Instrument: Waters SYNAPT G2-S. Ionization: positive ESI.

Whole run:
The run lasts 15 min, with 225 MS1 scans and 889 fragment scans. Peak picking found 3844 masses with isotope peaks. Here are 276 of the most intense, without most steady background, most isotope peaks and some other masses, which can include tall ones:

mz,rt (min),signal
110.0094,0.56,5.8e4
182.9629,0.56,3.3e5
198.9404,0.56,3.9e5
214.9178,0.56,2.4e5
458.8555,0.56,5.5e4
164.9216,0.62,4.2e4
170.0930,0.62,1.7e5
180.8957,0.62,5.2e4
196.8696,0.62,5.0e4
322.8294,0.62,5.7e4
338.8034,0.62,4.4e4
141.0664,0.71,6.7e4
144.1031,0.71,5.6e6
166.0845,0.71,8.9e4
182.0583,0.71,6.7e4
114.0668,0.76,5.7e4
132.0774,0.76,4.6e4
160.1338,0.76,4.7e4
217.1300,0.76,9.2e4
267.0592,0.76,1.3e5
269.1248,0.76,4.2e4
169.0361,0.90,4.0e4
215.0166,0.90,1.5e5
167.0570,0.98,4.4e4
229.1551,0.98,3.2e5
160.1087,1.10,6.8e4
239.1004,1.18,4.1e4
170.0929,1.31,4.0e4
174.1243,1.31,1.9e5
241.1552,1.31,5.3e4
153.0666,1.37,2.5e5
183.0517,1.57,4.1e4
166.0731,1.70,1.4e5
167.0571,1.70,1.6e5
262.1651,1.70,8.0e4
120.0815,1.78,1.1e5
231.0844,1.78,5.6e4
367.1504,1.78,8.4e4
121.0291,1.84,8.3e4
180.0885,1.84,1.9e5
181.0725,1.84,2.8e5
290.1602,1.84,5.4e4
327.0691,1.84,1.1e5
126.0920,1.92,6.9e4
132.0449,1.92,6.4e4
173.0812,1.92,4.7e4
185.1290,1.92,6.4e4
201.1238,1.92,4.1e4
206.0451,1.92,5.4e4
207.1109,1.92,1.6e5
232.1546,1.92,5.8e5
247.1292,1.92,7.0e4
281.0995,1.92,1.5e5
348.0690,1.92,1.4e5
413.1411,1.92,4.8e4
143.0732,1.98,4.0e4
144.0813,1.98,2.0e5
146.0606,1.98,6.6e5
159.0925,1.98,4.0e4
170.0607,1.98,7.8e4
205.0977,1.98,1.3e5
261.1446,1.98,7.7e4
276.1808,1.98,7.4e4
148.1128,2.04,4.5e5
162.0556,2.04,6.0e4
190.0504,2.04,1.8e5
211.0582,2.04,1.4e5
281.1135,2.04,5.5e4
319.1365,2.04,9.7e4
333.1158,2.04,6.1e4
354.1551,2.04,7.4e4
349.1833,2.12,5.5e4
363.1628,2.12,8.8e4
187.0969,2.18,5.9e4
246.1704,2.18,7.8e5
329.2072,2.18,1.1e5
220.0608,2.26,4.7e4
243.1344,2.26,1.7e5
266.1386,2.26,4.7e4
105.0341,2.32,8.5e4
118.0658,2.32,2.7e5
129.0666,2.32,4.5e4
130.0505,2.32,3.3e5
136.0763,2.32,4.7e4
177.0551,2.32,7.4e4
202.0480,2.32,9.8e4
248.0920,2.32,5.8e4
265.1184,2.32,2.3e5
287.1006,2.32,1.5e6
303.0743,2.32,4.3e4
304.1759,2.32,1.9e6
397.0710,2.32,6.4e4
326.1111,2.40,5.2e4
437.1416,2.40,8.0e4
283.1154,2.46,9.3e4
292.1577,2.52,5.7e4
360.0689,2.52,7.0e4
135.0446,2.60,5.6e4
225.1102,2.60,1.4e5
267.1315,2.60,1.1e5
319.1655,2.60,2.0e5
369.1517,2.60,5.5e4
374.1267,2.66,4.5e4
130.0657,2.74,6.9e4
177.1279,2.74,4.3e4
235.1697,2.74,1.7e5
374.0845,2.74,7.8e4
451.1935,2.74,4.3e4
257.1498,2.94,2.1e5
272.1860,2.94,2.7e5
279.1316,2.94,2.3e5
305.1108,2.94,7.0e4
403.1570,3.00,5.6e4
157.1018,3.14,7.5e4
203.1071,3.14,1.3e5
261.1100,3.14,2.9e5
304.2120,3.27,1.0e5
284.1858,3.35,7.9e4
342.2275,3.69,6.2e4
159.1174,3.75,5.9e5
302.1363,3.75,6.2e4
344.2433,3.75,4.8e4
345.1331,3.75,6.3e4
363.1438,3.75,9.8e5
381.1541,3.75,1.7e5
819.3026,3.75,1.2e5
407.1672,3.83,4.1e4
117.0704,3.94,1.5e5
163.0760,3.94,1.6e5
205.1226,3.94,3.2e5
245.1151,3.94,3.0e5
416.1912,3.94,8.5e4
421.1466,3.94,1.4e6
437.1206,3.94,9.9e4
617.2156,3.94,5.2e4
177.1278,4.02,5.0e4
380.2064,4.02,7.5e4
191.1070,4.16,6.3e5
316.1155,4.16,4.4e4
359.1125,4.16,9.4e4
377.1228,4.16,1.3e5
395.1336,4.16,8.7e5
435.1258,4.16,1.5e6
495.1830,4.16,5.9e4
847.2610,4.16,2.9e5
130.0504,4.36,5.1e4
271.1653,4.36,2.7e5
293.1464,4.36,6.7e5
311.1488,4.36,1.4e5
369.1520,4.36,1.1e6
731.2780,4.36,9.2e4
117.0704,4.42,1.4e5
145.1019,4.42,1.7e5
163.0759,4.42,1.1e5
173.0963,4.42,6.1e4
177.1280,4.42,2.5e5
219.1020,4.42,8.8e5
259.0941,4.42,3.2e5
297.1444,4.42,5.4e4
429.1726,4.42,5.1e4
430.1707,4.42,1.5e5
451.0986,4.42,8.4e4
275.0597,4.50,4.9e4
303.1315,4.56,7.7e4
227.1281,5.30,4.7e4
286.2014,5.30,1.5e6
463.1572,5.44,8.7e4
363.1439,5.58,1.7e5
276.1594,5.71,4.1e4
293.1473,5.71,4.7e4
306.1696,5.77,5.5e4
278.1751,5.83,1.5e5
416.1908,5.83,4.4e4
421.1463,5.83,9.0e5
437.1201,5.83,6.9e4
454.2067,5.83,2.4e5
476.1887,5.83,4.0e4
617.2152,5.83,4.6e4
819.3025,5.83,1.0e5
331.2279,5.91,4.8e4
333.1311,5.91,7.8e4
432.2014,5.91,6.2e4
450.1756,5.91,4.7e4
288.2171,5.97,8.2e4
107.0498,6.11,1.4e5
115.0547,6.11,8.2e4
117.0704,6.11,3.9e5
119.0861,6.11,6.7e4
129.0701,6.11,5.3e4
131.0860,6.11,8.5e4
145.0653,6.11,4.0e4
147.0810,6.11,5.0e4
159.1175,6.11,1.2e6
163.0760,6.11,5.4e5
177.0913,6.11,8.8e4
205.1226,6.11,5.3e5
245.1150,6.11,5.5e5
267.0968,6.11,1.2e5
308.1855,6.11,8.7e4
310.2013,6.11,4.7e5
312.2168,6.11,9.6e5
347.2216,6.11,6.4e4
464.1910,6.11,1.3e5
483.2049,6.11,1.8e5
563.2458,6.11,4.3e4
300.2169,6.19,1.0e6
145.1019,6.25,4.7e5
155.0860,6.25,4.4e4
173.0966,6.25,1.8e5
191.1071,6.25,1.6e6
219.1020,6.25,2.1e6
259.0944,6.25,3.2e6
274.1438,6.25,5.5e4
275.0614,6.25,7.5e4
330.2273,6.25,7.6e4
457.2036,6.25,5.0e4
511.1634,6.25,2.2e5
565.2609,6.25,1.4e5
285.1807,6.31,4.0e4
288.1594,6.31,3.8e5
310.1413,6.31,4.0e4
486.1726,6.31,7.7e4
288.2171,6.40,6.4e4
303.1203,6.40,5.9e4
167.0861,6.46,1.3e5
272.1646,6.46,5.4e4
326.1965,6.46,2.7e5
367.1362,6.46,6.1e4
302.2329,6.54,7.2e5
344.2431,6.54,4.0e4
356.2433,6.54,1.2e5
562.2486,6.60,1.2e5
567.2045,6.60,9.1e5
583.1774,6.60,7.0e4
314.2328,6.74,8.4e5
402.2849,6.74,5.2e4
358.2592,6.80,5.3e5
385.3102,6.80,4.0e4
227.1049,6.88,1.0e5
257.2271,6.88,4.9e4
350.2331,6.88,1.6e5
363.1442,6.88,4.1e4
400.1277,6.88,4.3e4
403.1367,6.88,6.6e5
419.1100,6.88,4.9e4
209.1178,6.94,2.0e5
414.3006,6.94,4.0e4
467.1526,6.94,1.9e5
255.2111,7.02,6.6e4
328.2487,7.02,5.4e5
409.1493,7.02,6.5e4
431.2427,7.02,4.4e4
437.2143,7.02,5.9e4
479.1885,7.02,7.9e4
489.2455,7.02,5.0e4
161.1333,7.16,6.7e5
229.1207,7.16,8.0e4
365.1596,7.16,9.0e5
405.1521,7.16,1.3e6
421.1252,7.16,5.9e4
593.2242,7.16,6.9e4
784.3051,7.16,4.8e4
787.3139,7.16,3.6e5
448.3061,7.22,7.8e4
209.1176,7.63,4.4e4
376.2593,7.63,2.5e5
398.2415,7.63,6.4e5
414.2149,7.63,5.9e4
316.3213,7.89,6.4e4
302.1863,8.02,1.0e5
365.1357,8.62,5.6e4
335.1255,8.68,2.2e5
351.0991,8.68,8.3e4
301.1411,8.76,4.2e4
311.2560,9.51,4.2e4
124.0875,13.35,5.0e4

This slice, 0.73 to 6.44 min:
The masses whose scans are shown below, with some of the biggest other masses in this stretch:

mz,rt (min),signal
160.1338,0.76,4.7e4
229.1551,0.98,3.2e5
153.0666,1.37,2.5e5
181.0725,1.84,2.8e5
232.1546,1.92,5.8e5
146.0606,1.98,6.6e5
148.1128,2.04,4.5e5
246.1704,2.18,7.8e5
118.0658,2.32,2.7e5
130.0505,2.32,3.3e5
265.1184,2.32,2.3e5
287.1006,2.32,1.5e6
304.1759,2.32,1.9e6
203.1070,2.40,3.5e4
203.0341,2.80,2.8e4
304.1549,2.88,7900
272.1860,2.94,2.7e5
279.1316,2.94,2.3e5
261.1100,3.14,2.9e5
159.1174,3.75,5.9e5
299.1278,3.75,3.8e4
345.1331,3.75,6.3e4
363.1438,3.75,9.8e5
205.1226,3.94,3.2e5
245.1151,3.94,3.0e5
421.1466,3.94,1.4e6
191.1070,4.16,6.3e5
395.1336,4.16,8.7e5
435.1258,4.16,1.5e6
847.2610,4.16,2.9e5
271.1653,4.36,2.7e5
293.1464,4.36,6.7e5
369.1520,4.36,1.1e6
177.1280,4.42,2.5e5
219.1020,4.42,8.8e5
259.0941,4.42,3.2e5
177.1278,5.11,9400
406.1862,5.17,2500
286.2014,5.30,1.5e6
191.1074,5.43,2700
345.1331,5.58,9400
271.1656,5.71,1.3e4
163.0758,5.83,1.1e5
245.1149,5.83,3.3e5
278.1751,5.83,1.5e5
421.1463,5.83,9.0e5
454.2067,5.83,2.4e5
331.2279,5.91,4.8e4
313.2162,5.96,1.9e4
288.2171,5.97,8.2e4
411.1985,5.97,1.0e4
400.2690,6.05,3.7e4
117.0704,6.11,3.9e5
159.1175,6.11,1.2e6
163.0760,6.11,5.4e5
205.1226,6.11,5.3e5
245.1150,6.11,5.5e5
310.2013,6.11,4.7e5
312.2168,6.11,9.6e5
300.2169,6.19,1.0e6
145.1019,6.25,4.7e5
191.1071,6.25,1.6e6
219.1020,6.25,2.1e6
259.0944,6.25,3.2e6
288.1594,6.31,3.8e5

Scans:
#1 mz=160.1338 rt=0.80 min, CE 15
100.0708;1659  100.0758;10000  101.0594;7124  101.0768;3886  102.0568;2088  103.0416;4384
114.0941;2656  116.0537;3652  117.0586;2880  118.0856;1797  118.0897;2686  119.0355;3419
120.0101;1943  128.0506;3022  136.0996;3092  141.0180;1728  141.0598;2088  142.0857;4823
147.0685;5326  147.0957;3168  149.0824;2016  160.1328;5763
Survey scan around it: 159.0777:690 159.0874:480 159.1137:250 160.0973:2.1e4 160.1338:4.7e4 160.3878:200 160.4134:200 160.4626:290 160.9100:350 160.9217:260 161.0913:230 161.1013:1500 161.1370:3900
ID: Best ion formula, uncertain: C8H18NO2+.

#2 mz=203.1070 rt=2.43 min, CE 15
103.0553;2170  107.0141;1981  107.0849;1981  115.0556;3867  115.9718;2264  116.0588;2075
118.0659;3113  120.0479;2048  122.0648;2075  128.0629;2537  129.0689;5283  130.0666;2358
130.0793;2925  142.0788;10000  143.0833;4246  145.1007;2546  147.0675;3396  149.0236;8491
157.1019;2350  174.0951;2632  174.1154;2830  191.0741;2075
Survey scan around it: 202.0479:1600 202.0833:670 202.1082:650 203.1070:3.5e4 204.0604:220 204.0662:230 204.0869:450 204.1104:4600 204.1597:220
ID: Best ion formula, uncertain: C13H15O2+. Much of the strong signal is not assigned to this ion.

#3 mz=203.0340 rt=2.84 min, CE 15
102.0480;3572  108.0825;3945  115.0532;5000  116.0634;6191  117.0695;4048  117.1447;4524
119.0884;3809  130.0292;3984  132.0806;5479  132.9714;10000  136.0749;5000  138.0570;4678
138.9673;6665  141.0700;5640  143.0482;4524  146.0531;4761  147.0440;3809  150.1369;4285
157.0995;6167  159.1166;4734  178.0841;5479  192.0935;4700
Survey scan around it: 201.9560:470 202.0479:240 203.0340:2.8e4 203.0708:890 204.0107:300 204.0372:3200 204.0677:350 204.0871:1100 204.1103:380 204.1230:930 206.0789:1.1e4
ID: Best ion formula, uncertain: C11H7O4+. This scan alone may not settle the call. Much of the strong signal is not assigned to this ion.

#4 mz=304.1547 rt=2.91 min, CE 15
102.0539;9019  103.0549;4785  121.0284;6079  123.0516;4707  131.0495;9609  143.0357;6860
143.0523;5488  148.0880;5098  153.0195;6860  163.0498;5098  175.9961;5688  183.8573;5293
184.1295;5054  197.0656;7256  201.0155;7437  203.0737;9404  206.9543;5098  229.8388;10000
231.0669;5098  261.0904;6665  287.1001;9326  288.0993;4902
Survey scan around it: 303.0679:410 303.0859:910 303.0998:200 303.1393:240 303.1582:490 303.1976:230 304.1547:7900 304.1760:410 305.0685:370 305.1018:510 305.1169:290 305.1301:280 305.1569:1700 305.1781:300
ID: Best ion formula, uncertain: C17H22NO4+. Much of the strong signal is not assigned to this ion.

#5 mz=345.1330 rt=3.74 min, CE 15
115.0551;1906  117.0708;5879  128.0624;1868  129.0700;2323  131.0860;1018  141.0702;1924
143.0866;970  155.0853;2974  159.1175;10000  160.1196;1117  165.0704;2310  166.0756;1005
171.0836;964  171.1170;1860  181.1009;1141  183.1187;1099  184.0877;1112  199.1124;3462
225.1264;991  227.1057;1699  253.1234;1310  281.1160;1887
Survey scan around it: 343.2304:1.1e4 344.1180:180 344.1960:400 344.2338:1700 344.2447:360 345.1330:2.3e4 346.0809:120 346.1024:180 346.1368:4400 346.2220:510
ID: Ion C19H21O6+, likely [M+H]+ of C19H20O6; structure open. Confidence 0.73.
Assigned peaks: 115.0551 = C9H7+; 117.0708 = C9H9+; 129.0700 = C10H9+; 131.0860 = C10H11+; 141.0702 = C11H9+; 143.0866 = C11H11+; 155.0853 = C12H11+; 159.1175 = C12H15+; 165.0704 = C13H9+; 171.1170 = C13H15+; 181.1009 = C14H13+; 199.1124 = C14H15O+; 225.1264 = C16H17O+; 227.1057 = C15H15O2+; 253.1234 = C17H17O2+ (C2H4O4 lost); 281.1160 = C18H17O3+ (CH2O2 + H2O lost)

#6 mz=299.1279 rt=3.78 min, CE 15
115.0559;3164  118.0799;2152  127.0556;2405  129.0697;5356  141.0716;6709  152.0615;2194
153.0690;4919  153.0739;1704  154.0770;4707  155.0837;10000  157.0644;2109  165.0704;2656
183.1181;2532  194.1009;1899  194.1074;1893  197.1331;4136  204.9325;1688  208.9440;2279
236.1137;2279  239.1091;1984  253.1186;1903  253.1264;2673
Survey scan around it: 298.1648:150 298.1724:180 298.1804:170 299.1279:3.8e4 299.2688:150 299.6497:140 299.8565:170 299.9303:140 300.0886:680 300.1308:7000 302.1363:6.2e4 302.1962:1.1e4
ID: Ion formula C18H19O4+; adduct and structure open. Much of the strong signal is not assigned to this ion.

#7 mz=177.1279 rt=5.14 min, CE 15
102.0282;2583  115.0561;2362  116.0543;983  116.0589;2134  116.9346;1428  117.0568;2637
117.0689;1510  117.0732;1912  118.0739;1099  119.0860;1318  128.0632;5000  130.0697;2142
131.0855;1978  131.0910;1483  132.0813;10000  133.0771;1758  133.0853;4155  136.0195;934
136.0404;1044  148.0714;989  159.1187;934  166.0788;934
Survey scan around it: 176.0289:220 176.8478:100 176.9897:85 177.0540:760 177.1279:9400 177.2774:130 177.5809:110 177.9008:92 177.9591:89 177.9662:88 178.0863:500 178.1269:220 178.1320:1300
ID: Ion formula C12H17O+; adduct and structure open. This scan alone may not settle the call. Much of the strong signal is not assigned to this ion.

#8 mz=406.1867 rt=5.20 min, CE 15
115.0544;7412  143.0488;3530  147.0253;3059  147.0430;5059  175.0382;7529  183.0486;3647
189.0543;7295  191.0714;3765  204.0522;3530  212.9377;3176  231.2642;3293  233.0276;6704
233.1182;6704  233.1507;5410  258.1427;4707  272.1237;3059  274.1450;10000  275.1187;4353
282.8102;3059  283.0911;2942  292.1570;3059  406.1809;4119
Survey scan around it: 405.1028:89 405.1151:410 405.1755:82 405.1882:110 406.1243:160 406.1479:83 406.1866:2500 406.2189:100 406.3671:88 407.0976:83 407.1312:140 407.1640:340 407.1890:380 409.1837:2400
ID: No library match. Formula: undetermined. Precursor loses C5H8O4 to 274.1450. Small ions: 115.0544 C9H7+.

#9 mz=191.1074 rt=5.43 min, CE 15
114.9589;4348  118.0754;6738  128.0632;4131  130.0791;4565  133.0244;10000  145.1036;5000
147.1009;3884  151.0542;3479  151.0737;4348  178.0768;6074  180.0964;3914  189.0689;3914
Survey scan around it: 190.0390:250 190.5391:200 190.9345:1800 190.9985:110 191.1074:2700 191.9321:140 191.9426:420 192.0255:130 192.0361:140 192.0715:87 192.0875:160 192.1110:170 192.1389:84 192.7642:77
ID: Ion formula C12H15O2+; adduct and structure open. This scan alone may not settle the call. Much of the strong signal is not assigned to this ion. The spectrum may be mixed.

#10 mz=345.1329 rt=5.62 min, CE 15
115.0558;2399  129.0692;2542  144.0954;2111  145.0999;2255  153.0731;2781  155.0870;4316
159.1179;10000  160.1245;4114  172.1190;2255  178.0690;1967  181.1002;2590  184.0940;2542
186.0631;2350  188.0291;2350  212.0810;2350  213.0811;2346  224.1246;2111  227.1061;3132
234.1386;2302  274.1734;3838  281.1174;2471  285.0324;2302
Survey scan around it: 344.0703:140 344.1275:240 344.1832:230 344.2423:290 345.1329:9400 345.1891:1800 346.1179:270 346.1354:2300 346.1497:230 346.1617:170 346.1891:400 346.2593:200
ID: Best ion formula, uncertain: C19H21O6+. Much of the strong signal is not assigned to this ion.

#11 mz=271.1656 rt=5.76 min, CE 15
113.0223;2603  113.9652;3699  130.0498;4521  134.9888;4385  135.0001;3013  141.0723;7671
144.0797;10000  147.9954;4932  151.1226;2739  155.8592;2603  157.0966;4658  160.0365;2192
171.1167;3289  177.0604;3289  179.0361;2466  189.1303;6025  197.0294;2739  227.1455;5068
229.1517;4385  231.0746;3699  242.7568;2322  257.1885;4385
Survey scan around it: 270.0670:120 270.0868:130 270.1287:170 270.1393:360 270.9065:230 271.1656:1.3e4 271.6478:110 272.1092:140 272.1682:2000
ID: Best ion formula, uncertain: C13H23N2O4+. This scan alone may not settle the call. Much of the strong signal is not assigned to this ion.

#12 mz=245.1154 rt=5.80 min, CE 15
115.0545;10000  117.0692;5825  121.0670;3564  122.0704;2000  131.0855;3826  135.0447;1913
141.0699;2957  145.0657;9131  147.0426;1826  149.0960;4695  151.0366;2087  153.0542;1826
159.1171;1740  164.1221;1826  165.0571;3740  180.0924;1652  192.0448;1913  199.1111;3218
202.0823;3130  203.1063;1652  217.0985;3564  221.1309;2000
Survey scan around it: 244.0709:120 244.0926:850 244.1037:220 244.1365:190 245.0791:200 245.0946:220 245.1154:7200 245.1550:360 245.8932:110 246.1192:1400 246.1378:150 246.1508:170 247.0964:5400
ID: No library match. Ranked ion formulas (unconfirmed): C15H17O3+, score 0.37. Precursor loses C2H2O to 203.1063, CH2O2 to 199.1111. Small ions: 159.1171 C12H15+, 141.0699 C11H9+, 131.0855 C10H11+, 115.0545 C9H7+.

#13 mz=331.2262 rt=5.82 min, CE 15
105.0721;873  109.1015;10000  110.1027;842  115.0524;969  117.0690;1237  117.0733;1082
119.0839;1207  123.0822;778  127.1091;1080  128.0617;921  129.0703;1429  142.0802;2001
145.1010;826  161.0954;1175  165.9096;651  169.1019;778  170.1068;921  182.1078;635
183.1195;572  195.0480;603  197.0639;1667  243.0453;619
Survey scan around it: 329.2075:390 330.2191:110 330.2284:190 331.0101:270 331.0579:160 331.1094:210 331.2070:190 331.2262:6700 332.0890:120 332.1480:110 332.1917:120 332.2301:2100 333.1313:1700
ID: Best ion formula, uncertain: C21H31O3+. Confidence 0.79.
Assigned peaks: 109.1015 = C8H13+; 117.0690 = C9H9+; 129.0703 = C10H9+; 145.1010 = C11H13+; 161.0954 = C11H13O+; 169.1019 = C13H13+
Chance of each structure for C21H30O3 [M+H]+: Furospongin 1, CC(=CCCc1ccoc1)CC(O)CC(C)CCCc1ccoc1, p=7%; CCC1(OC(=O)O)CCCCC1c1cccc(C2CCCCC2)c1, p=3%; CCC1(OC(=O)O)CCCCC1c1ccccc1C1CCCCC1, p=3%; something else, p=87%

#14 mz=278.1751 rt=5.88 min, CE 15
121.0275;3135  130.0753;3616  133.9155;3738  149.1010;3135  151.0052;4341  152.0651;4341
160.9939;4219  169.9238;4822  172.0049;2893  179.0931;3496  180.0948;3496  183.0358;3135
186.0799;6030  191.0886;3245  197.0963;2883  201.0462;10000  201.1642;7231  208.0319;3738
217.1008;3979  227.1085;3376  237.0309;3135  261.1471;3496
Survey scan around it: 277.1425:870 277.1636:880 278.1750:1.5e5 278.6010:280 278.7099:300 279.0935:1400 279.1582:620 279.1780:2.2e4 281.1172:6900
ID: Best ion formula, uncertain: C16H24NO3+. This scan alone may not settle the call. Much of the strong signal is not assigned to this ion.

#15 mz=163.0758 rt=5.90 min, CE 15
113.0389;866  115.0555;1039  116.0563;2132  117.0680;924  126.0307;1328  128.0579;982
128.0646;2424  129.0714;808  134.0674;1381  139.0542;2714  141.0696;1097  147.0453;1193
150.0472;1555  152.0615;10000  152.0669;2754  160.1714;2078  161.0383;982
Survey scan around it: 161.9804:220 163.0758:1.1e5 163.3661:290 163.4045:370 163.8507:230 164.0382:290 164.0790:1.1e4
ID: Best ion formula, uncertain: C10H11O2+. This scan alone may not settle the call. Much of the strong signal is not assigned to this ion.

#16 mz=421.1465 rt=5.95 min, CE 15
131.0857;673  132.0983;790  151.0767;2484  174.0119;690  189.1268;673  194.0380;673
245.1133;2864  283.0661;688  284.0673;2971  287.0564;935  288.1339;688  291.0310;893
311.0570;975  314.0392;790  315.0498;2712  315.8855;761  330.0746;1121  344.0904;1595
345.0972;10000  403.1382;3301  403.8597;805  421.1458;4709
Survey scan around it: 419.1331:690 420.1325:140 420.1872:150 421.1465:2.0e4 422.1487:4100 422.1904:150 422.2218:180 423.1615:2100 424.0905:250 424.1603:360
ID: Best ion formula, uncertain: C19H26NaO9+. This scan alone may not settle the call.

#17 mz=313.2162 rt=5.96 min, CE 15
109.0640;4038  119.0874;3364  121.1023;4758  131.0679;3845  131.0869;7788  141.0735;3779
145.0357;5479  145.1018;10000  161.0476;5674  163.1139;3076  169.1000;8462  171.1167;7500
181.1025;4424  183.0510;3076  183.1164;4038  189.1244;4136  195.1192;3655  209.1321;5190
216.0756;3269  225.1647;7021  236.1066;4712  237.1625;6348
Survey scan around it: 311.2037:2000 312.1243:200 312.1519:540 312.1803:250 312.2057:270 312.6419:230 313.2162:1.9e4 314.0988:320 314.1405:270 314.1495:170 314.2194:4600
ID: Best ion formula, uncertain: C21H29O2+. Confidence 0.85.
Assigned peaks: 109.0640 = C7H9O+; 121.1023 = C9H13+; 131.0869 = C10H11+; 145.1018 = C11H13+; 169.1000 = C13H13+; 171.1167 = C13H15+; 181.1025 = C14H13+; 183.1164 = C14H15+; 209.1321 = C16H17+; 225.1647 = C17H21+ (C4H8O2 lost); 237.1625 = C18H21+ (C3H8O2 lost)
Chance of each structure for C21H28O2 [M+H]+: dydrogesterone, CC(=O)C1CCC2C3C=CC4=CC(=O)CCC4(C)C3CCC12C, p=24%; C=C1C=C2CCC3C4CCC(=O)C4(C)CCC3C23COCC1C3, p=4%; something else, p=72%

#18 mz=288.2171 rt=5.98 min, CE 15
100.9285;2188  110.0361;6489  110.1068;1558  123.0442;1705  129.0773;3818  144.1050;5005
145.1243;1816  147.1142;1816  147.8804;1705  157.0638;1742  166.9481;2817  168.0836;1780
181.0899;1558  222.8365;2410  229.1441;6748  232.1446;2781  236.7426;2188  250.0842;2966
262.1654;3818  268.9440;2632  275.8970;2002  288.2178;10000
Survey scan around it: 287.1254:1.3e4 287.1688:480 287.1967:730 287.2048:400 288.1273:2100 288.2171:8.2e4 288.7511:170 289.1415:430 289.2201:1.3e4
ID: Best ion formula, uncertain: C15H30NO4+. This scan alone may not settle the call. Much of the strong signal is not assigned to this ion.

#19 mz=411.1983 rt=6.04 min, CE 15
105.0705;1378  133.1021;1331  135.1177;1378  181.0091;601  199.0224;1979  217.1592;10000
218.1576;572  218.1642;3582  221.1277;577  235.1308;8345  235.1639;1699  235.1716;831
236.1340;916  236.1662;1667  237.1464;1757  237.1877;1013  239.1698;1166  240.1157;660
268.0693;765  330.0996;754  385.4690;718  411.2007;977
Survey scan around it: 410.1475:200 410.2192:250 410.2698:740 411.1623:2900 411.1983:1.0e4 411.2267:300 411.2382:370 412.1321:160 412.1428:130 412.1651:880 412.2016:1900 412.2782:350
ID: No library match. Formula: undetermined. Small ions: 135.1177 C10H15+, 133.1021 C10H13+, 105.0705 C8H9+.

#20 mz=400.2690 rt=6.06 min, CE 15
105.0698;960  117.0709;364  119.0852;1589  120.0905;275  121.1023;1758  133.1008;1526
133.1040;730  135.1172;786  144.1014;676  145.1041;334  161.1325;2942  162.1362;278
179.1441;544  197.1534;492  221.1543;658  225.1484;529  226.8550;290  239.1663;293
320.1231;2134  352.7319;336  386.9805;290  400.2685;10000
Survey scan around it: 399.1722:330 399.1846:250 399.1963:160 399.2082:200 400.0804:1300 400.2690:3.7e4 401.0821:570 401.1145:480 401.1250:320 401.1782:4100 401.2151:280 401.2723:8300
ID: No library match. Formula: undetermined. Small ions: 161.1325 C12H17+, 135.1172 C10H15+, 121.1023 C9H13+, 117.0709 C9H9+, 105.0698 C8H9+.

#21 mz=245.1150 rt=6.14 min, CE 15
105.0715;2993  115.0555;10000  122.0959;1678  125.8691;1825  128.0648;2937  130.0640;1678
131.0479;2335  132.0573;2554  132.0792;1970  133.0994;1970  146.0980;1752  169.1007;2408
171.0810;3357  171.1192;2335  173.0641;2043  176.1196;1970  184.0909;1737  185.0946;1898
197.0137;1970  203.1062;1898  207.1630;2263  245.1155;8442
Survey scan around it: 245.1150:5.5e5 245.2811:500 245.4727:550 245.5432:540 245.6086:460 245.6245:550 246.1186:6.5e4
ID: Best ion formula, uncertain: C13H18NaO3+. This ion alone may not settle the call. Confidence 0.81.
Assigned peaks: 115.0555 = C9H7+; 169.1007 = C13H13+; 171.0810 = C12H11O+; 185.0946 = C11H14NaO+ (C2H4O2 lost); 245.1155 = C13H18NaO3+ precursor

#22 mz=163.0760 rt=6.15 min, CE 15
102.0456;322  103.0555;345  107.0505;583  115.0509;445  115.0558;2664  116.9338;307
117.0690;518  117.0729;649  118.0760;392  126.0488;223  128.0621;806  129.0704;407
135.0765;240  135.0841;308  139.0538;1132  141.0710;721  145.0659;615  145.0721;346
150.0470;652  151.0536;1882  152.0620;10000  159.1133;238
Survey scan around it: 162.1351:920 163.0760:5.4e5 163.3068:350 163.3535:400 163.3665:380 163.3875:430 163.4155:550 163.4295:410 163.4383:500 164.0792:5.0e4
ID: Ion formula C10H11O2+; adduct and structure open. This scan alone may not settle the call. Much of the strong signal is not assigned to this ion.

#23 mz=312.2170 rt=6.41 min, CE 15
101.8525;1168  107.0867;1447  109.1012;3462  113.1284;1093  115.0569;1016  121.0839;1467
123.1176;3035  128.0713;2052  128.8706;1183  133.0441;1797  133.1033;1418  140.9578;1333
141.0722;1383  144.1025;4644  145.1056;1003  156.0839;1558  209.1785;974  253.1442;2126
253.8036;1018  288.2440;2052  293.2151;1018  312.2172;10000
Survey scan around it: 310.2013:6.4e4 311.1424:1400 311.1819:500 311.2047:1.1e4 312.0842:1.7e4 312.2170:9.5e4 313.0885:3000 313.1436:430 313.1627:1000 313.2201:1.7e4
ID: Best ion formula, uncertain: C17H30NO4+.

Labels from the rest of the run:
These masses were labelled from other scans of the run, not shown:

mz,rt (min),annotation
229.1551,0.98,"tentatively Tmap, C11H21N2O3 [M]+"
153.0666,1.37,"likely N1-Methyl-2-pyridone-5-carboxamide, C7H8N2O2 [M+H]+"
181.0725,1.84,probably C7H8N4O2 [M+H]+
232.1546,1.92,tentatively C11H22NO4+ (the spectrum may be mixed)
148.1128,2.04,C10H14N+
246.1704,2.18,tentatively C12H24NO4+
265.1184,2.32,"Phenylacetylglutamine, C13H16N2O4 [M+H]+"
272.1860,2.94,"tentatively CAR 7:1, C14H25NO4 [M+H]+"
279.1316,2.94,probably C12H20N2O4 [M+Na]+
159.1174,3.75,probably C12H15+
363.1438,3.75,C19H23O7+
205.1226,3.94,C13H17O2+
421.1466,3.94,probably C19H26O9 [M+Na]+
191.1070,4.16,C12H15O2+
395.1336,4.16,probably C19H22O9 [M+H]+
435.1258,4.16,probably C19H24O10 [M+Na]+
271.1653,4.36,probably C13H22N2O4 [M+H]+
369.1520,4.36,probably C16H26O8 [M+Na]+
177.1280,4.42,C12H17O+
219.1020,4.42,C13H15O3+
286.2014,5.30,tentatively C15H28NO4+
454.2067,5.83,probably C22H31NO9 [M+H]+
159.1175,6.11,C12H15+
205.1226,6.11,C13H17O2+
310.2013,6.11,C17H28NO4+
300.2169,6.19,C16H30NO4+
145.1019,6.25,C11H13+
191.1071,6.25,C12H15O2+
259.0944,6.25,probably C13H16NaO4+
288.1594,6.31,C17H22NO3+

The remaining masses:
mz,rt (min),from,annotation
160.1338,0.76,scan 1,tentatively C8H18NO2+
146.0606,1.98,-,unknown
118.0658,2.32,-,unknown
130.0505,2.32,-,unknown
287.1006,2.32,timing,probably [M+Na]+ of the molecule that gives 265.1184 (Phenylacetylglutamine)
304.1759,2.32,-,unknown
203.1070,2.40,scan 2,tentatively C13H15O2+ (the spectrum may be mixed)
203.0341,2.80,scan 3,tentatively C11H7O4+ (the spectrum may be mixed)
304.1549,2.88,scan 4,tentatively C17H22NO4+ (the spectrum may be mixed)
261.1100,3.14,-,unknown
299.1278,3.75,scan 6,probably C18H19O4+ (the spectrum may be mixed)
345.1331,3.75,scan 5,probably C19H20O6 [M+H]+
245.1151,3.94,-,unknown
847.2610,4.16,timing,probably [2M+Na]+ of the molecule that gives 435.1258 (C19H24O10)
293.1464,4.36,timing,probably [M+Na]+ of the molecule that gives 271.1653 (C13H22N2O4)
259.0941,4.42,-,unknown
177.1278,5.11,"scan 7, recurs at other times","probably C12H17O+ (the spectrum may be mixed) (perhaps background, or a peak's tail)"
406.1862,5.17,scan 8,unknown
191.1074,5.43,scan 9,probably C12H15O2+ (the spectrum may be mixed)
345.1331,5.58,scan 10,tentatively C19H21O6+ (the spectrum may be mixed)
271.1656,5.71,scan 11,tentatively C13H23N2O4+ (the spectrum may be mixed)
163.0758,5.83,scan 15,tentatively C10H11O2+ (the spectrum may be mixed)
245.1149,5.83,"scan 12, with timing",probably an in-source fragment of the molecule that gives 421.1463 (tentatively C19H26NaO9+)
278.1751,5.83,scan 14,tentatively C16H24NO3+ (the spectrum may be mixed)
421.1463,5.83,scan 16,tentatively C19H26NaO9+
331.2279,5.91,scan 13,tentatively C21H31O3+
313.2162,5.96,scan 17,tentatively C21H29O2+
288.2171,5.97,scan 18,tentatively C15H30NO4+ (the spectrum may be mixed)
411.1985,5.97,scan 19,unknown
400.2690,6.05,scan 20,unknown
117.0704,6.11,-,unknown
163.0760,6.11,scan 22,probably C10H11O2+ (the spectrum may be mixed)
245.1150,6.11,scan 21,tentatively C13H18NaO3+
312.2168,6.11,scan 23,tentatively C17H30NO4+
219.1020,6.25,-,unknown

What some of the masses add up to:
- At 2.32 min, 2 masses probably come from one molecule, Phenylacetylglutamine (C13H16N2O4): 265.1184 [M+H]+ and 287.1006 [M+Na]+.
- At 4.16 min, 2 masses probably come from one molecule, C19H24O10: 435.1258 [M+Na]+ and 847.2610 [2M+Na]+.
- At 4.36 min, 2 masses probably come from one molecule, C13H22N2O4: 271.1653 [M+H]+ and 293.1464 [M+Na]+.